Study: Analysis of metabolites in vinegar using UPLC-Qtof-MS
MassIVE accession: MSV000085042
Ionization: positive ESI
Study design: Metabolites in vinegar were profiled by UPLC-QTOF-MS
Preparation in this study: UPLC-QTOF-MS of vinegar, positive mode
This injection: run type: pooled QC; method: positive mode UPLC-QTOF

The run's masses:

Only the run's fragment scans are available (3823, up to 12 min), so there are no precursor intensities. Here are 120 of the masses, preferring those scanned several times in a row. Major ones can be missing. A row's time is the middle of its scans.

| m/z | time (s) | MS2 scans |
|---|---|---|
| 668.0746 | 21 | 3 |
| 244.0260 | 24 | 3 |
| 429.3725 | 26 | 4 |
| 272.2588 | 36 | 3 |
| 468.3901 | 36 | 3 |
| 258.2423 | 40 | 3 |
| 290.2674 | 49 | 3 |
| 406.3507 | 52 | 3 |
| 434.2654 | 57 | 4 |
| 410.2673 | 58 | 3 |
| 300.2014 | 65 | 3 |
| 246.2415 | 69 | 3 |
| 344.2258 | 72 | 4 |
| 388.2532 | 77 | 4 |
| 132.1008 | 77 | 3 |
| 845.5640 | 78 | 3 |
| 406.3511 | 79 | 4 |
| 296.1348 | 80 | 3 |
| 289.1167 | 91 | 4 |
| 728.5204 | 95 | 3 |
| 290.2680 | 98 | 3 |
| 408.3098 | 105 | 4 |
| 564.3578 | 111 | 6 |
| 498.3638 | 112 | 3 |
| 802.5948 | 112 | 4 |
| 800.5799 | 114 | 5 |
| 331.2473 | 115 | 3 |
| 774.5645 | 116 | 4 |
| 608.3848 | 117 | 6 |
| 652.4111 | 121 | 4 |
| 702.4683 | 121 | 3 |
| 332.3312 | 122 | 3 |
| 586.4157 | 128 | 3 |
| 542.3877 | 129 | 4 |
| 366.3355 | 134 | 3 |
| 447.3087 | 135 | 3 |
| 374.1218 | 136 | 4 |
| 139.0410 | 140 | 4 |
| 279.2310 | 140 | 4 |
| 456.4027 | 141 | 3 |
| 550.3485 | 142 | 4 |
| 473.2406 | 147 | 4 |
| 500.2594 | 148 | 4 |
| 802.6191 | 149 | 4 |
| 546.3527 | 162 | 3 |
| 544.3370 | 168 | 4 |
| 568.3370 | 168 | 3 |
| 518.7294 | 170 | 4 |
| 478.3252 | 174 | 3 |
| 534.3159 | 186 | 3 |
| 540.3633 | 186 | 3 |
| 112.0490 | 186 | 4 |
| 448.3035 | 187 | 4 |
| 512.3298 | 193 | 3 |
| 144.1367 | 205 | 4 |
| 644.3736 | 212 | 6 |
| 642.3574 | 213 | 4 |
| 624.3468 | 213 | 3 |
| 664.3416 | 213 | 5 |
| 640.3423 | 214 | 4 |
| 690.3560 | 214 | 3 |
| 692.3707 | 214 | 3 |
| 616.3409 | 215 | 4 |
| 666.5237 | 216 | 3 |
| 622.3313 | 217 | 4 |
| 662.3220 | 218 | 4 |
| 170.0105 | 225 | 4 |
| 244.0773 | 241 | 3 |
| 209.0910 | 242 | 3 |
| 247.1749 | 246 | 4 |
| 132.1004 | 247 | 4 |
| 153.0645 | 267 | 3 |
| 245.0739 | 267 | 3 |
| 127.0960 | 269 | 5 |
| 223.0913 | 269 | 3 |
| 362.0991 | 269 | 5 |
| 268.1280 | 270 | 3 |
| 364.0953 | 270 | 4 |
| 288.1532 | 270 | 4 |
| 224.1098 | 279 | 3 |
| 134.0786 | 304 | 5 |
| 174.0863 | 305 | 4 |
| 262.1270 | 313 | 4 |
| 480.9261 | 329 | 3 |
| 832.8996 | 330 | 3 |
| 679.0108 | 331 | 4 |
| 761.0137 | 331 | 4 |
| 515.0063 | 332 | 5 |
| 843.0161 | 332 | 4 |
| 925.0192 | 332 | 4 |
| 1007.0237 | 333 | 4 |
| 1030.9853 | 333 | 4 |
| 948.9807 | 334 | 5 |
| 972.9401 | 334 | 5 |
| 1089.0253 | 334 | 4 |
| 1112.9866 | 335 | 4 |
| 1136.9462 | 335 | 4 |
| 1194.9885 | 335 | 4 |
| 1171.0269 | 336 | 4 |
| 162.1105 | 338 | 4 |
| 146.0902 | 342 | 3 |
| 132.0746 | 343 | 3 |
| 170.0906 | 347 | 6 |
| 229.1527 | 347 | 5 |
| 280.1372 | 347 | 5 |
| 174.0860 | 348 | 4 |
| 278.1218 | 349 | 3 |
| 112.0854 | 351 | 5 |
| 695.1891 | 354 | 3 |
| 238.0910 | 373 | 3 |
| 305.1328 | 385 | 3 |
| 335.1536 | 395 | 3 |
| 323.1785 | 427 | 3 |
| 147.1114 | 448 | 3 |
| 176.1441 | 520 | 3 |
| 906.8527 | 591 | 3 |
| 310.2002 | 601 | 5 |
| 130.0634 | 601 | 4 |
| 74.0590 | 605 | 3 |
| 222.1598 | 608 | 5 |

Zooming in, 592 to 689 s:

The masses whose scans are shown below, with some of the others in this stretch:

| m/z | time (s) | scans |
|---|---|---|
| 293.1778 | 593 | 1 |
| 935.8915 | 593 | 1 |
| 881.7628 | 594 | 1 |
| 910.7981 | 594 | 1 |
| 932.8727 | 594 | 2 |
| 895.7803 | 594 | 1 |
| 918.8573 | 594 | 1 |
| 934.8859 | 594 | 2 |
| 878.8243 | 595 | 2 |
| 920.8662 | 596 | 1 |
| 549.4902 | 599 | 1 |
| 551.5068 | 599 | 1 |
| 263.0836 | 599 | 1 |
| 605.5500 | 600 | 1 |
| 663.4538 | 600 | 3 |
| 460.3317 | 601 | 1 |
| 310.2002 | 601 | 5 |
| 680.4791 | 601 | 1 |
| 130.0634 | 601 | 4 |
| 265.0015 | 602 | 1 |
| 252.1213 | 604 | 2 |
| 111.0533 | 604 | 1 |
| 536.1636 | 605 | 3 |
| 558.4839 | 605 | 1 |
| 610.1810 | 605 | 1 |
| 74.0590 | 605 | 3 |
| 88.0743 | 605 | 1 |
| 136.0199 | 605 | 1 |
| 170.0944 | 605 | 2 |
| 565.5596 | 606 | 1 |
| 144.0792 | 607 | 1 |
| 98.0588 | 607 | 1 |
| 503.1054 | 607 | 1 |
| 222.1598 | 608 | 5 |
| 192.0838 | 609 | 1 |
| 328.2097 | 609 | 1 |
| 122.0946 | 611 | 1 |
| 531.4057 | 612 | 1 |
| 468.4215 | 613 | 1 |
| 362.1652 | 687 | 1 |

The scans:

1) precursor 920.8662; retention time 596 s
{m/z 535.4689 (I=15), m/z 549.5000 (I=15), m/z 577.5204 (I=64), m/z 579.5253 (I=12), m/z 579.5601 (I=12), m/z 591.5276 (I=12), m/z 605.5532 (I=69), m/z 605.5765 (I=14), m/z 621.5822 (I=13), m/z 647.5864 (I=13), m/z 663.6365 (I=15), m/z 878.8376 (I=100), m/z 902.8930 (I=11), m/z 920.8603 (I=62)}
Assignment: Ion formula probably C58H114NO6+. Estimated probability 0.75. Class: Glycerolipids.
Annotated peaks:
- 920.8603 = C58H114NO6+ (precursor)
- 878.8376 = C56H112NO5+ (loss of C2H2O)
- 647.5864 = C42H79O4+
- 621.5822 = C40H77O4+
- 605.5765 = C40H77O3+
- 605.5532 = C39H73O4+
- 591.5276 = C38H71O4+
- 577.5204 = C37H69O4+
- 535.4689 = C34H63O4+

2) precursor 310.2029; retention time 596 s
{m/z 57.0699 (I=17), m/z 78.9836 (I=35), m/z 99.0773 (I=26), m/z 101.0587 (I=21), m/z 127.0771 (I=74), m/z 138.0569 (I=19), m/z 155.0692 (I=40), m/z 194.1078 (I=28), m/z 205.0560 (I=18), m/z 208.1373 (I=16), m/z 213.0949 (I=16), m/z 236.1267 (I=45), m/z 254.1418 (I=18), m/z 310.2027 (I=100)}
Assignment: Ion formula probably C17H28NO4+. A better scan would help confirm this.

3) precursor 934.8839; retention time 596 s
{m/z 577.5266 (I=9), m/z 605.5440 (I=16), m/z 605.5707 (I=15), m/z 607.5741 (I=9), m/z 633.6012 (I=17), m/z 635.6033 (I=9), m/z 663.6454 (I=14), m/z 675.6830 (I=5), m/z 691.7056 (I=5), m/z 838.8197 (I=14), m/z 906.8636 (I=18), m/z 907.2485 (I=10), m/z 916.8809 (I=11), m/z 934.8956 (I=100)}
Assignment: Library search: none. No formula scored well. Mass differences fit H2O to 916.8809.

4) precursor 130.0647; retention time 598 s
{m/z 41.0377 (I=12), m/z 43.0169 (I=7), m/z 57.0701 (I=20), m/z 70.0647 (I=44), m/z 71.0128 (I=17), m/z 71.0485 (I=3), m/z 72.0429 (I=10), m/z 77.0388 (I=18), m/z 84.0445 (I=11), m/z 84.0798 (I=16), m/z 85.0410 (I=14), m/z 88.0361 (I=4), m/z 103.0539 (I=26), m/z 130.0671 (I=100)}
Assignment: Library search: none. No formula scored well. Mass differences fit HCN to 103.0539.

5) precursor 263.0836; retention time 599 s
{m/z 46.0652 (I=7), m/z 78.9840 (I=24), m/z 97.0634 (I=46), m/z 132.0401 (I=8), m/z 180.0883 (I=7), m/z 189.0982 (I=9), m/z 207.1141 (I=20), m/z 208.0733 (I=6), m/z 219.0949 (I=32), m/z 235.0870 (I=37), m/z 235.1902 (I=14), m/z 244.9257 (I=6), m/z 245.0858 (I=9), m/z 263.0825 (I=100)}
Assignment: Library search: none. Ranked ion formulas (unconfirmed): C13H15N2O2S+ 0.72. If right, neutral C13H14N2O2S, [M+H]+. If C13H15N2O2S+: assigned product ions: 235.0870 C12H15N2OS+, 219.0949 C12H15N2S+, 97.0634 C6H9O+, 78.9840 CH3O2S+, 46.0652 C2H8N+. Mass differences fit CO to 235.0870, CO2 to 219.0949.

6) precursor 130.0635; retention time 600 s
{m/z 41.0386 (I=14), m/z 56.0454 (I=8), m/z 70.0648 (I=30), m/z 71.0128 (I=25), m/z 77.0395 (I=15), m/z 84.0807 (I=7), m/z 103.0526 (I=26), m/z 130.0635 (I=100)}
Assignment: Composition C9H8N+; not identified further.

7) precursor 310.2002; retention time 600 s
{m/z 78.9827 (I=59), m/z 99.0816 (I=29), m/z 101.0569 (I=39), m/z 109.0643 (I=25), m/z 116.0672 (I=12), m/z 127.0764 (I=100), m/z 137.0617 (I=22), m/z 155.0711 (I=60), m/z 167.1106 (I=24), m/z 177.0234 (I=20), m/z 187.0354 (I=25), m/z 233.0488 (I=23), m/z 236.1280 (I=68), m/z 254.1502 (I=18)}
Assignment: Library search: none. No formula scored well. By mass alone: 127.0764 C7H11O2+, 99.0816 C6H11O+.

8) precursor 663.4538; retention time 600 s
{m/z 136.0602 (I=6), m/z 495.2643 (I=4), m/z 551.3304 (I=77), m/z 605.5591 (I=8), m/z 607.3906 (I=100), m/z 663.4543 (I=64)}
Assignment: [M+H]+ of C42H63O4P; a weak lead is Tris(2,4-di-tert-butylphenyl)phosphate, CC(C)(C)c1ccc(OP(=O)(Oc2ccc(C(C)(C)C)cc2C(C)(C)C)Oc2ccc(C(C)(C)C)cc2C(C)(C)C)c(C(C)(C)C)c1 or something close to it. Estimated probability 0.64.
Possible structures for C42H63O4P [M+H]+ (probability):
- 0.30 Tris(2,4-di-tert-butylphenyl)phosphate, CC(C)(C)c1ccc(OP(=O)(Oc2ccc(C(C)(C)C)cc2C(C)(C)C)Oc2ccc(C(C)(C)C)cc2C(C)(C)C)c(C(C)(C)C)c1
- 0.06 tris(3,4-ditert-butylphenyl) phosphate, CC(C)(C)c1ccc(OP(=O)(Oc2ccc(C(C)(C)C)c(C(C)(C)C)c2)Oc2ccc(C(C)(C)C)c(C(C)(C)C)c2)cc1C(C)(C)C
- 0.05 tris(3,5-ditert-butylphenyl) phosphate, CC(C)(C)c1cc(OP(=O)(Oc2cc(C(C)(C)C)cc(C(C)(C)C)c2)Oc2cc(C(C)(C)C)cc(C(C)(C)C)c2)cc(C(C)(C)C)c1
- 0.05 tris(2,6-ditert-butylphenyl) phosphate, CC(C)(C)c1cccc(C(C)(C)C)c1OP(=O)(Oc1c(C(C)(C)C)cccc1C(C)(C)C)Oc1c(C(C)(C)C)cccc1C(C)(C)C
- 0.04 tris(2,5-ditert-butylphenyl) phosphate, CC(C)(C)c1ccc(C(C)(C)C)c(OP(=O)(Oc2cc(C(C)(C)C)ccc2C(C)(C)C)Oc2cc(C(C)(C)C)ccc2C(C)(C)C)c1
- 0.50 something else
Annotated peaks:
- 663.4543 = C42H64O4P+ (precursor)
- 607.3906 = C38H56O4P+ (loss of C4H8)
- 551.3304 = C34H48O4P+ (loss of C8H16)
- 495.2643 = C30H40O4P+ (loss of C12H24)

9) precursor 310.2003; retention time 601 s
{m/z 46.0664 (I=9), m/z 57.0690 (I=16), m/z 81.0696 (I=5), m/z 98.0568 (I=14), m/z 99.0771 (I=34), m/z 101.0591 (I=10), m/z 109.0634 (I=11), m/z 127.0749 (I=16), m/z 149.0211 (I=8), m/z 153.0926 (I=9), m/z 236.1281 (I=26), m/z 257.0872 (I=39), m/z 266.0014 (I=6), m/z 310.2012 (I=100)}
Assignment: Ion formula probably C17H28NO4+. A better scan would help confirm this.

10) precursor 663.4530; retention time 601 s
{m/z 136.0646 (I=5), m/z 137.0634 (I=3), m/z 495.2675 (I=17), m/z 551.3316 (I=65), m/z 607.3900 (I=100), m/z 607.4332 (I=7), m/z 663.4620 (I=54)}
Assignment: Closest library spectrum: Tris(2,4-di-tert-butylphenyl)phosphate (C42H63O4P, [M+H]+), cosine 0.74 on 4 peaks; too weak to name it. No formula scored well. Mass differences fit C4H8 to 607.3900.

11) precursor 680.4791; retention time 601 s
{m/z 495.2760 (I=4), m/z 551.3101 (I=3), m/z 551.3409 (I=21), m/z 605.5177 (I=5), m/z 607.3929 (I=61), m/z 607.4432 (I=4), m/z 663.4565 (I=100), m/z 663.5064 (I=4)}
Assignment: Elutes with scan 8, and together they fit one molecule, C42H63O4P, as [M+H]+ there and [M+NH4]+ here. The ion is then C42H67NO4P+.
Annotated peaks:
- 663.4565 = C42H64O4P+ (loss of NH3)
- 607.3929 = C38H56O4P+ (loss of C4H11N)

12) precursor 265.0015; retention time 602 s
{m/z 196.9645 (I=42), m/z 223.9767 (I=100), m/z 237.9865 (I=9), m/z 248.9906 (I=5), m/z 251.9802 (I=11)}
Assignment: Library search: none. Ranked ion formulas (unconfirmed): C9H5N4O4S+ 0.09.

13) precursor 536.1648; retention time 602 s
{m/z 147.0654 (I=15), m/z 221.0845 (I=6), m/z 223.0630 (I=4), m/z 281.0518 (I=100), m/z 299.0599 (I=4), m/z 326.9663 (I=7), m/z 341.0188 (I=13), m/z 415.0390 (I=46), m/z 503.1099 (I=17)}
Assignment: Reads as siloxane background ion. Estimated probability 0.95.

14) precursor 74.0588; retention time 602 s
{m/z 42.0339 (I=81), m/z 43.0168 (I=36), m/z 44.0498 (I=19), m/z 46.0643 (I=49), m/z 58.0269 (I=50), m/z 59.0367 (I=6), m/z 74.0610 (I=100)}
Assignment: Ion formula probably C3H8NO+. Estimated probability 0.84.
Possible structures for C3H7NO [M+H]+ (probability):
- 0.14 Propanamide, CCC(N)=O
- 0.86 something else
Annotated peaks:
- 74.0610 = C3H8NO+ (precursor)
- 58.0269 = C2H4NO+ (loss of CH4)
- 46.0643 = C2H8N+ (loss of CO)
- 44.0498 = C2H6N+ (loss of CH2O)
- 43.0168 = C2H3O+ (loss of CH5N)
- 42.0339 = C2H4N+ (loss of CH4O)

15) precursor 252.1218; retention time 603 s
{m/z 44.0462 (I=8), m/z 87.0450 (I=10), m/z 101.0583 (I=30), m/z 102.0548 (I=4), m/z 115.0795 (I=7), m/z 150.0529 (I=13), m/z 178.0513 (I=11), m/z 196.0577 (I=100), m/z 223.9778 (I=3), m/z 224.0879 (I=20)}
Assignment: Tentatively CCOC(=O)c1cc(C(=O)OCC)c(C)nc1C (C13H17NO4, [M+H]+). Estimated probability 0.60.
Possible structures for C13H17NO4 [M+H]+ (probability):
- 0.60 CCOC(=O)c1cc(C(=O)OCC)c(C)nc1C
- 0.03 diethyl 2-ethylpyridine-3,5-dicarboxylate, CCOC(=O)c1cnc(CC)c(C(=O)OCC)c1
- 0.37 something else
Annotated peaks:
- 224.0879 = C11H14NO4+ (loss of C2H4)
- 196.0577 = C9H10NO4+ (loss of C4H8)
- 150.0529 = C8H8NO2+ (loss of C5H10O2)
- 102.0548 = C4H8NO2+ (loss of C9H10O2)
- 101.0583 = C5H9O2+ (loss of C8H9NO2)
- 87.0450 = C4H7O2+ (loss of C9H11NO2)

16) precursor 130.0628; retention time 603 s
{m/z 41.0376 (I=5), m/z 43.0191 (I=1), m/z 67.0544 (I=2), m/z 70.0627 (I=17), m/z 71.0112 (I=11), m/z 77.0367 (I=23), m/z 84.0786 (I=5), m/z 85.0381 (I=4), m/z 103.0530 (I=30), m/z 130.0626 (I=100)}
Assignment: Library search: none. No formula scored well. Mass differences fit HCN to 103.0530. By mass alone: 71.0112 C3H3O2+, 67.0544 C5H7+, 41.0376 C3H5+.

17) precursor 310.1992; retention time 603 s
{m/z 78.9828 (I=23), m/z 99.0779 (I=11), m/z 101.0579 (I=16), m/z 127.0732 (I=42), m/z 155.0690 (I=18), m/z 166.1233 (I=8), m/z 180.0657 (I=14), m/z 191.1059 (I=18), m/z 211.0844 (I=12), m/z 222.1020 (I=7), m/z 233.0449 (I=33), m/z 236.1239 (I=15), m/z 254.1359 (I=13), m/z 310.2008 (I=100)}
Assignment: Ion formula probably C17H28NO4+. Estimated probability 0.66.
Annotated peaks:
- 310.2008 = C17H28NO4+ (precursor)
- 254.1359 = C13H20NO4+ (loss of C4H8)
- 236.1239 = C13H18NO3+ (loss of C4H10O)
- 191.1059 = C12H15O2+ (loss of C5H13NO2)
- 180.0657 = C9H10NO3+ (loss of C8H18O)
- 166.1233 = C10H16NO+ (loss of C7H12O3)
- 155.0690 = C8H11O3+ (loss of C9H17NO)
- 127.0732 = C7H11O2+ (loss of C10H17NO2)
- 101.0579 = C5H9O2+

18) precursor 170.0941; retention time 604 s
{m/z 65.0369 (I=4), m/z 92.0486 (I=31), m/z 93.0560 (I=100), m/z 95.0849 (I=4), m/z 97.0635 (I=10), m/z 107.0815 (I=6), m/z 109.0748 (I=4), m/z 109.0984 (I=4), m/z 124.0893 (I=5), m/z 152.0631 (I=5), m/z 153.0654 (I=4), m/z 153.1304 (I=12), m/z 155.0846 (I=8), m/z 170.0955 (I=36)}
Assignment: Composition C12H12N+; not identified further. Estimated probability 1.00. Class: Benzene and substituted derivatives.
Annotated peaks:
- 170.0955 = C12H12N+ (precursor)
- 92.0486 = C6H6N+ (loss of C6H6)
- 65.0369 = C5H5+ (loss of C7H7N)

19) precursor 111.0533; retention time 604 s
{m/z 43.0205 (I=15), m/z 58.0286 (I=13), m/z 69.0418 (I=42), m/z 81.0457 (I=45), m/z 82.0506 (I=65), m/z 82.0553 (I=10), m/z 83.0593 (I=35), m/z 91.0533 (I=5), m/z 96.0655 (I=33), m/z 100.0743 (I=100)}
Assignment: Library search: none. No formula scored well. Mass differences fit CO to 83.0593. By mass alone: 58.0286 C2H4NO+.

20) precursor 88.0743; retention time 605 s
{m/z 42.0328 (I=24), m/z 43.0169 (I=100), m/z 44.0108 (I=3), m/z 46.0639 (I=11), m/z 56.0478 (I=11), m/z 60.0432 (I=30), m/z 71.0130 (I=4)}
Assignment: Likely N-ethylacetamide, CCNC(C)=O (C4H9NO, [M+H]+). Estimated probability 0.73.
Possible structures for C4H9NO [M+H]+ (probability):
- 0.73 N-ethylacetamide, CCNC(C)=O
- 0.27 something else
Annotated peaks:
- 60.0432 = C2H6NO+ (loss of C2H4)
- 56.0478 = C3H6N+ (loss of CH4O)
- 46.0639 = C2H8N+ (loss of C2H2O)
- 43.0169 = C2H3O+ (loss of C2H7N)
- 42.0328 = C2H4N+ (loss of C2H6O)

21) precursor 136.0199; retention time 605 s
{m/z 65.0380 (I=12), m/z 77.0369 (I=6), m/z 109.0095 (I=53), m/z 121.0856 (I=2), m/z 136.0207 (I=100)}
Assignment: Composition C7H6NS+; not identified further. Estimated probability 1.00. Class: Benzothiazoles.
Annotated peaks:
- 136.0207 = C7H6NS+ (precursor)
- 109.0095 = C6H5S+ (loss of HCN)
- 77.0369 = C6H5+ (loss of CHNS)
- 65.0380 = C5H5+ (loss of C2HNS)

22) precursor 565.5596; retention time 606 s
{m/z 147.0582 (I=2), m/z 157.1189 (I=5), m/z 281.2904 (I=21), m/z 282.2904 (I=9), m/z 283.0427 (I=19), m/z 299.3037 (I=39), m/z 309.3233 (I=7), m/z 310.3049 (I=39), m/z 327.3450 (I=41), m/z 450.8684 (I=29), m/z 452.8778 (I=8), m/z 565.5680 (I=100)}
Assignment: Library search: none. Ranked ion formulas (unconfirmed): C36H73N2O2+ 0.14.

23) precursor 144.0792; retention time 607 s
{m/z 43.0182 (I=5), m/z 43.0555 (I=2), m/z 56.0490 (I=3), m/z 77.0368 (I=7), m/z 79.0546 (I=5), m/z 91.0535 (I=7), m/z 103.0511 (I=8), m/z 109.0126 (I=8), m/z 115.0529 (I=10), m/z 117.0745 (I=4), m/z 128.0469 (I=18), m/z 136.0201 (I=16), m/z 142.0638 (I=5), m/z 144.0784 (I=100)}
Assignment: Composition C10H10N+; not identified further. Estimated probability 0.92.
Annotated peaks:
- 144.0784 = C10H10N+ (precursor)
- 128.0469 = C9H6N+ (loss of CH4)
- 115.0529 = C9H7+ (loss of CH3N)
- 91.0535 = C7H7+ (loss of C3H3N)
- 79.0546 = C6H7+ (loss of C4H3N)
- 77.0368 = C6H5+ (loss of C4H5N)
- 56.0490 = C3H6N+ (loss of C7H4)

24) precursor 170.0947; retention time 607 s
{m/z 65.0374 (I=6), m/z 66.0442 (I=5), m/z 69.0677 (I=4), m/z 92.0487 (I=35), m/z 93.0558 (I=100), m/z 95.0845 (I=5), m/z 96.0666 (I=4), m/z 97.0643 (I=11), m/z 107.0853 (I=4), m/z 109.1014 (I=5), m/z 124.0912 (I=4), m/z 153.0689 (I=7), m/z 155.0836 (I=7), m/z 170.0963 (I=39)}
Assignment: Composition C12H12N+; not identified further. Estimated probability 1.00.
Annotated peaks:
- 170.0963 = C12H12N+ (precursor)
- 153.0689 = C12H9+ (loss of NH3)
- 92.0487 = C6H6N+ (loss of C6H6)
- 65.0374 = C5H5+ (loss of C7H7N)

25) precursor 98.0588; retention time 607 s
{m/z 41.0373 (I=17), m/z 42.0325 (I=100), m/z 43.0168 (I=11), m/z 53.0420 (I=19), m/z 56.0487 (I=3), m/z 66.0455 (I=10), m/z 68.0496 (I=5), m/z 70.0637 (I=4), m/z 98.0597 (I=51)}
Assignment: Ion formula probably C5H8NO+. Estimated probability 0.77.
Annotated peaks:
- 98.0597 = C5H8NO+ (precursor)
- 68.0496 = C4H6N+ (loss of CH2O)
- 43.0168 = C2H3O+ (loss of C3H5N)
- 42.0325 = C2H4N+ (loss of C3H4O)
- 41.0373 = C3H5+ (loss of C2H3NO)

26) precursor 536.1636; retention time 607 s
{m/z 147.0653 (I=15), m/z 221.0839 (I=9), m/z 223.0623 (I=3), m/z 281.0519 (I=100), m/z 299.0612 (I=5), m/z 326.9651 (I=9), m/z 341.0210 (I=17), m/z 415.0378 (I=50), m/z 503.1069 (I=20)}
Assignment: Reads as siloxane background ion. Estimated probability 0.95.

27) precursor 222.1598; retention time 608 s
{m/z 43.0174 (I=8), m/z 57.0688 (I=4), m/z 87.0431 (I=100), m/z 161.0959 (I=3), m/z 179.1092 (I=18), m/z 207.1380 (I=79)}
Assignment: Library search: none. No formula scored well. By mass alone: 43.0174 C2H3O+.

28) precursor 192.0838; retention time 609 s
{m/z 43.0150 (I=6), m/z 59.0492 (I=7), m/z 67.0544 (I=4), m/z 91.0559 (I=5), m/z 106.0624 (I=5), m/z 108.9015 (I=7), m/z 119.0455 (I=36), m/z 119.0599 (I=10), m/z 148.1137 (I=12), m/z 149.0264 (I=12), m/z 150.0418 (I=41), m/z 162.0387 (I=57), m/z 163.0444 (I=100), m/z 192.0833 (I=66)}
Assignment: Ion formula probably C11H14NS+. The call may need more than this one scan.

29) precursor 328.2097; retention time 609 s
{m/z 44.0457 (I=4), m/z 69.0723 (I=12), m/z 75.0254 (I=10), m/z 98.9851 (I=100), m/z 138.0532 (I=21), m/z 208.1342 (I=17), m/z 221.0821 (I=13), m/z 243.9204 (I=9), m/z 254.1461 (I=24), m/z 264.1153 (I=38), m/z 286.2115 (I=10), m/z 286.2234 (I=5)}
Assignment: Ion formula probably C17H30NO5+. This ion alone may not settle the call. Some main peaks are unassigned, so the spectrum may be mixed.

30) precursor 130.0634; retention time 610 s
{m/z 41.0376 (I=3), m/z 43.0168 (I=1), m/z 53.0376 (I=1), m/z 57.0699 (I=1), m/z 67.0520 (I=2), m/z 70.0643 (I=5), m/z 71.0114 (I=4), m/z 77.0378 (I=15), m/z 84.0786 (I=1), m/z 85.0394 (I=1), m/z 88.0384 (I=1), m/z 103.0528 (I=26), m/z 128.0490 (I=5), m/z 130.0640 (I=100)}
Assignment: Ion formula probably C9H8N+. Estimated probability 0.89.
Annotated peaks:
- 130.0640 = C9H8N+ (precursor)
- 103.0528 = C8H7+ (loss of HCN)
- 77.0378 = C6H5+ (loss of C3H3N)
- 53.0376 = C4H5+ (loss of C5H3N)
- 41.0376 = C3H5+ (loss of C6H3N)

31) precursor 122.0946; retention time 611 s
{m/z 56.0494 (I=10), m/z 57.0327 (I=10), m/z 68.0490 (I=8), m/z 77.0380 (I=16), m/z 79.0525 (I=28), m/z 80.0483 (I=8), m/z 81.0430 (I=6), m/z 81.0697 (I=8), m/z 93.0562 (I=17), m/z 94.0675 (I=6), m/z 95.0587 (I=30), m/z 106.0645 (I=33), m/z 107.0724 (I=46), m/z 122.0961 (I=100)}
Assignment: C8H12N+; most likely C8H11N as [M+H]+. No structure assigned. Estimated probability 0.93. Class: Pyridines and derivatives.
Possible structures for C8H11N [M+H]+ (probability):
- 0.47 2,4,6-Trimethylpyridine, Cc1cc(C)nc(C)c1
- 0.15 2,3,6-trimethylpyridine, Cc1ccc(C)c(C)n1
- 0.38 something else
Annotated peaks:
- 122.0961 = C8H12N+ (precursor)
- 106.0645 = C7H8N+ (loss of CH4)
- 81.0697 = C6H9+ (loss of C2H3N)
- 80.0483 = C5H6N+ (loss of C3H6)
- 79.0525 = C6H7+ (loss of C2H5N)
- 77.0380 = C6H5+ (loss of C2H7N)
- 68.0490 = C4H6N+ (loss of C4H6)
- 56.0494 = C3H6N+ (loss of C5H6)

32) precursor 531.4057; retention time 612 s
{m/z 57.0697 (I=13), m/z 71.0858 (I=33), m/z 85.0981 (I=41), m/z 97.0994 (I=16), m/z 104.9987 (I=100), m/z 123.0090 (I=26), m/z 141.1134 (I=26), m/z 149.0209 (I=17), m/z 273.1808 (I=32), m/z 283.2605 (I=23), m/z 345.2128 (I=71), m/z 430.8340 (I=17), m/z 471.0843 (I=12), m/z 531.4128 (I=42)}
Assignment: C30H59O5S+; most likely C30H58O5S as [M+H]+. No structure assigned. Estimated probability 0.91.
Annotated peaks:
- 283.2605 = C18H35O2+
- 273.1808 = C18H25O2+
- 123.0090 = C3H7O3S+
- 104.9987 = C3H5O2S+
- 97.0994 = C7H13+
- 71.0858 = C5H11+
- 57.0697 = C4H9+

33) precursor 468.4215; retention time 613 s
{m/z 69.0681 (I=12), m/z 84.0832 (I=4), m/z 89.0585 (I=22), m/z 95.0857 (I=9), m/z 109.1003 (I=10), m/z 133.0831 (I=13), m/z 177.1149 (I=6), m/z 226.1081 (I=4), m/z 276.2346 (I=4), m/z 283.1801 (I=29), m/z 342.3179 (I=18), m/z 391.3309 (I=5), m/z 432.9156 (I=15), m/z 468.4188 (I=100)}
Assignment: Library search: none. No formula scored well. By mass alone: 95.0857 C7H11+, 89.0585 C4H9O2+, 69.0681 C5H9+.

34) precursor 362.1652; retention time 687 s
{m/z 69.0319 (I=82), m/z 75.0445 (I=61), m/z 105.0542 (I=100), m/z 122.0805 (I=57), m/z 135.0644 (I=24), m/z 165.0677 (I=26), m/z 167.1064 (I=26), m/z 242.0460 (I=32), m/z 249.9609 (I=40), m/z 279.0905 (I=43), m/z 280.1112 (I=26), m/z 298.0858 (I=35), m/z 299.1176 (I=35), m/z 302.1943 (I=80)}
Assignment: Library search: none. No formula scored well. By mass alone: 75.0445 C3H7O2+.

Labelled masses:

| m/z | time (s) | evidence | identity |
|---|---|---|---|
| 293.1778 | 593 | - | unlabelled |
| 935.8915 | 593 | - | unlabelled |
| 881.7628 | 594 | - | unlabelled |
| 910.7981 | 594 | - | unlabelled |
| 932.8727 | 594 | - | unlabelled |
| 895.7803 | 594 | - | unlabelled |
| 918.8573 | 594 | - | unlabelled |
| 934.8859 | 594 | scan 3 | unlabelled |
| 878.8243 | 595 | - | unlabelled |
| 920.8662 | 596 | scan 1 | tentatively C58H114NO6+ |
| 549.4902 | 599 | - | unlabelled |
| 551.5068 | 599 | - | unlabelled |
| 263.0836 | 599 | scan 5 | unlabelled |
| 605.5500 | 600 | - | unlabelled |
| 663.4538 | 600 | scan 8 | tentatively Tris(2,4-di-tert-butylphenyl)phosphate or an isomer, C42H63O4P [M+H]+, usually a lab contaminant |
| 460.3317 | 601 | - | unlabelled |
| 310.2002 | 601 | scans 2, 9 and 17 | tentatively C17H28NO4+ |
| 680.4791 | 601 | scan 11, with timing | probably [M+NH4]+ of the molecule that gives 663.4538 (tentatively Tris(2,4-di-tert-butylphenyl)phosphate or an isomer), usually a lab contaminant |
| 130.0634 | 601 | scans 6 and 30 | probably C9H8N+ |
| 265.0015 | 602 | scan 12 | unlabelled |
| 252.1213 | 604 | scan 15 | tentatively CCOC(=O)c1cc(C(=O)OCC)c(C)nc1C, C13H17NO4 [M+H]+ |
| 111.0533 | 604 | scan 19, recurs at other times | unlabelled (perhaps background, or a peak's tail) |
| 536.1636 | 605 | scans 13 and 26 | probably a siloxane background ion |
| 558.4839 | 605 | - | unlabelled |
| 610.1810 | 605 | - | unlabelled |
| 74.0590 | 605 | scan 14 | tentatively C3H8NO+ |
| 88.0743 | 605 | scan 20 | likely N-ethylacetamide, C4H9NO [M+H]+ |
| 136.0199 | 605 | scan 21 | C7H6NS+ |
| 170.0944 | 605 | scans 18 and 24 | C12H12N+ |
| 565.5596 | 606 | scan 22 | unlabelled |
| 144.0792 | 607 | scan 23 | C10H10N+ |
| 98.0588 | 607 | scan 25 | tentatively C5H8NO+ |
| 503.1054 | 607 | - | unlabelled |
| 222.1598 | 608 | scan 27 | unlabelled |
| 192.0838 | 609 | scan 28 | tentatively C11H14NS+ |
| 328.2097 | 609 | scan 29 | tentatively C17H30NO5+ (the spectrum may be mixed) |
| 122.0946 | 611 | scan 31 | probably C8H11N [M+H]+ |
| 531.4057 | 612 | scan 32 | probably C30H58O5S [M+H]+ |
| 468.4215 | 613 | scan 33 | unlabelled |
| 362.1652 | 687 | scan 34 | unlabelled |

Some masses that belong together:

- At 600 s, 2 masses probably come from one molecule, tentatively Tris(2,4-di-tert-butylphenyl)phosphate or an isomer (C42H63O4P), usually a lab contaminant: 663.4538 [M+H]+ and 680.4791 [M+NH4]+.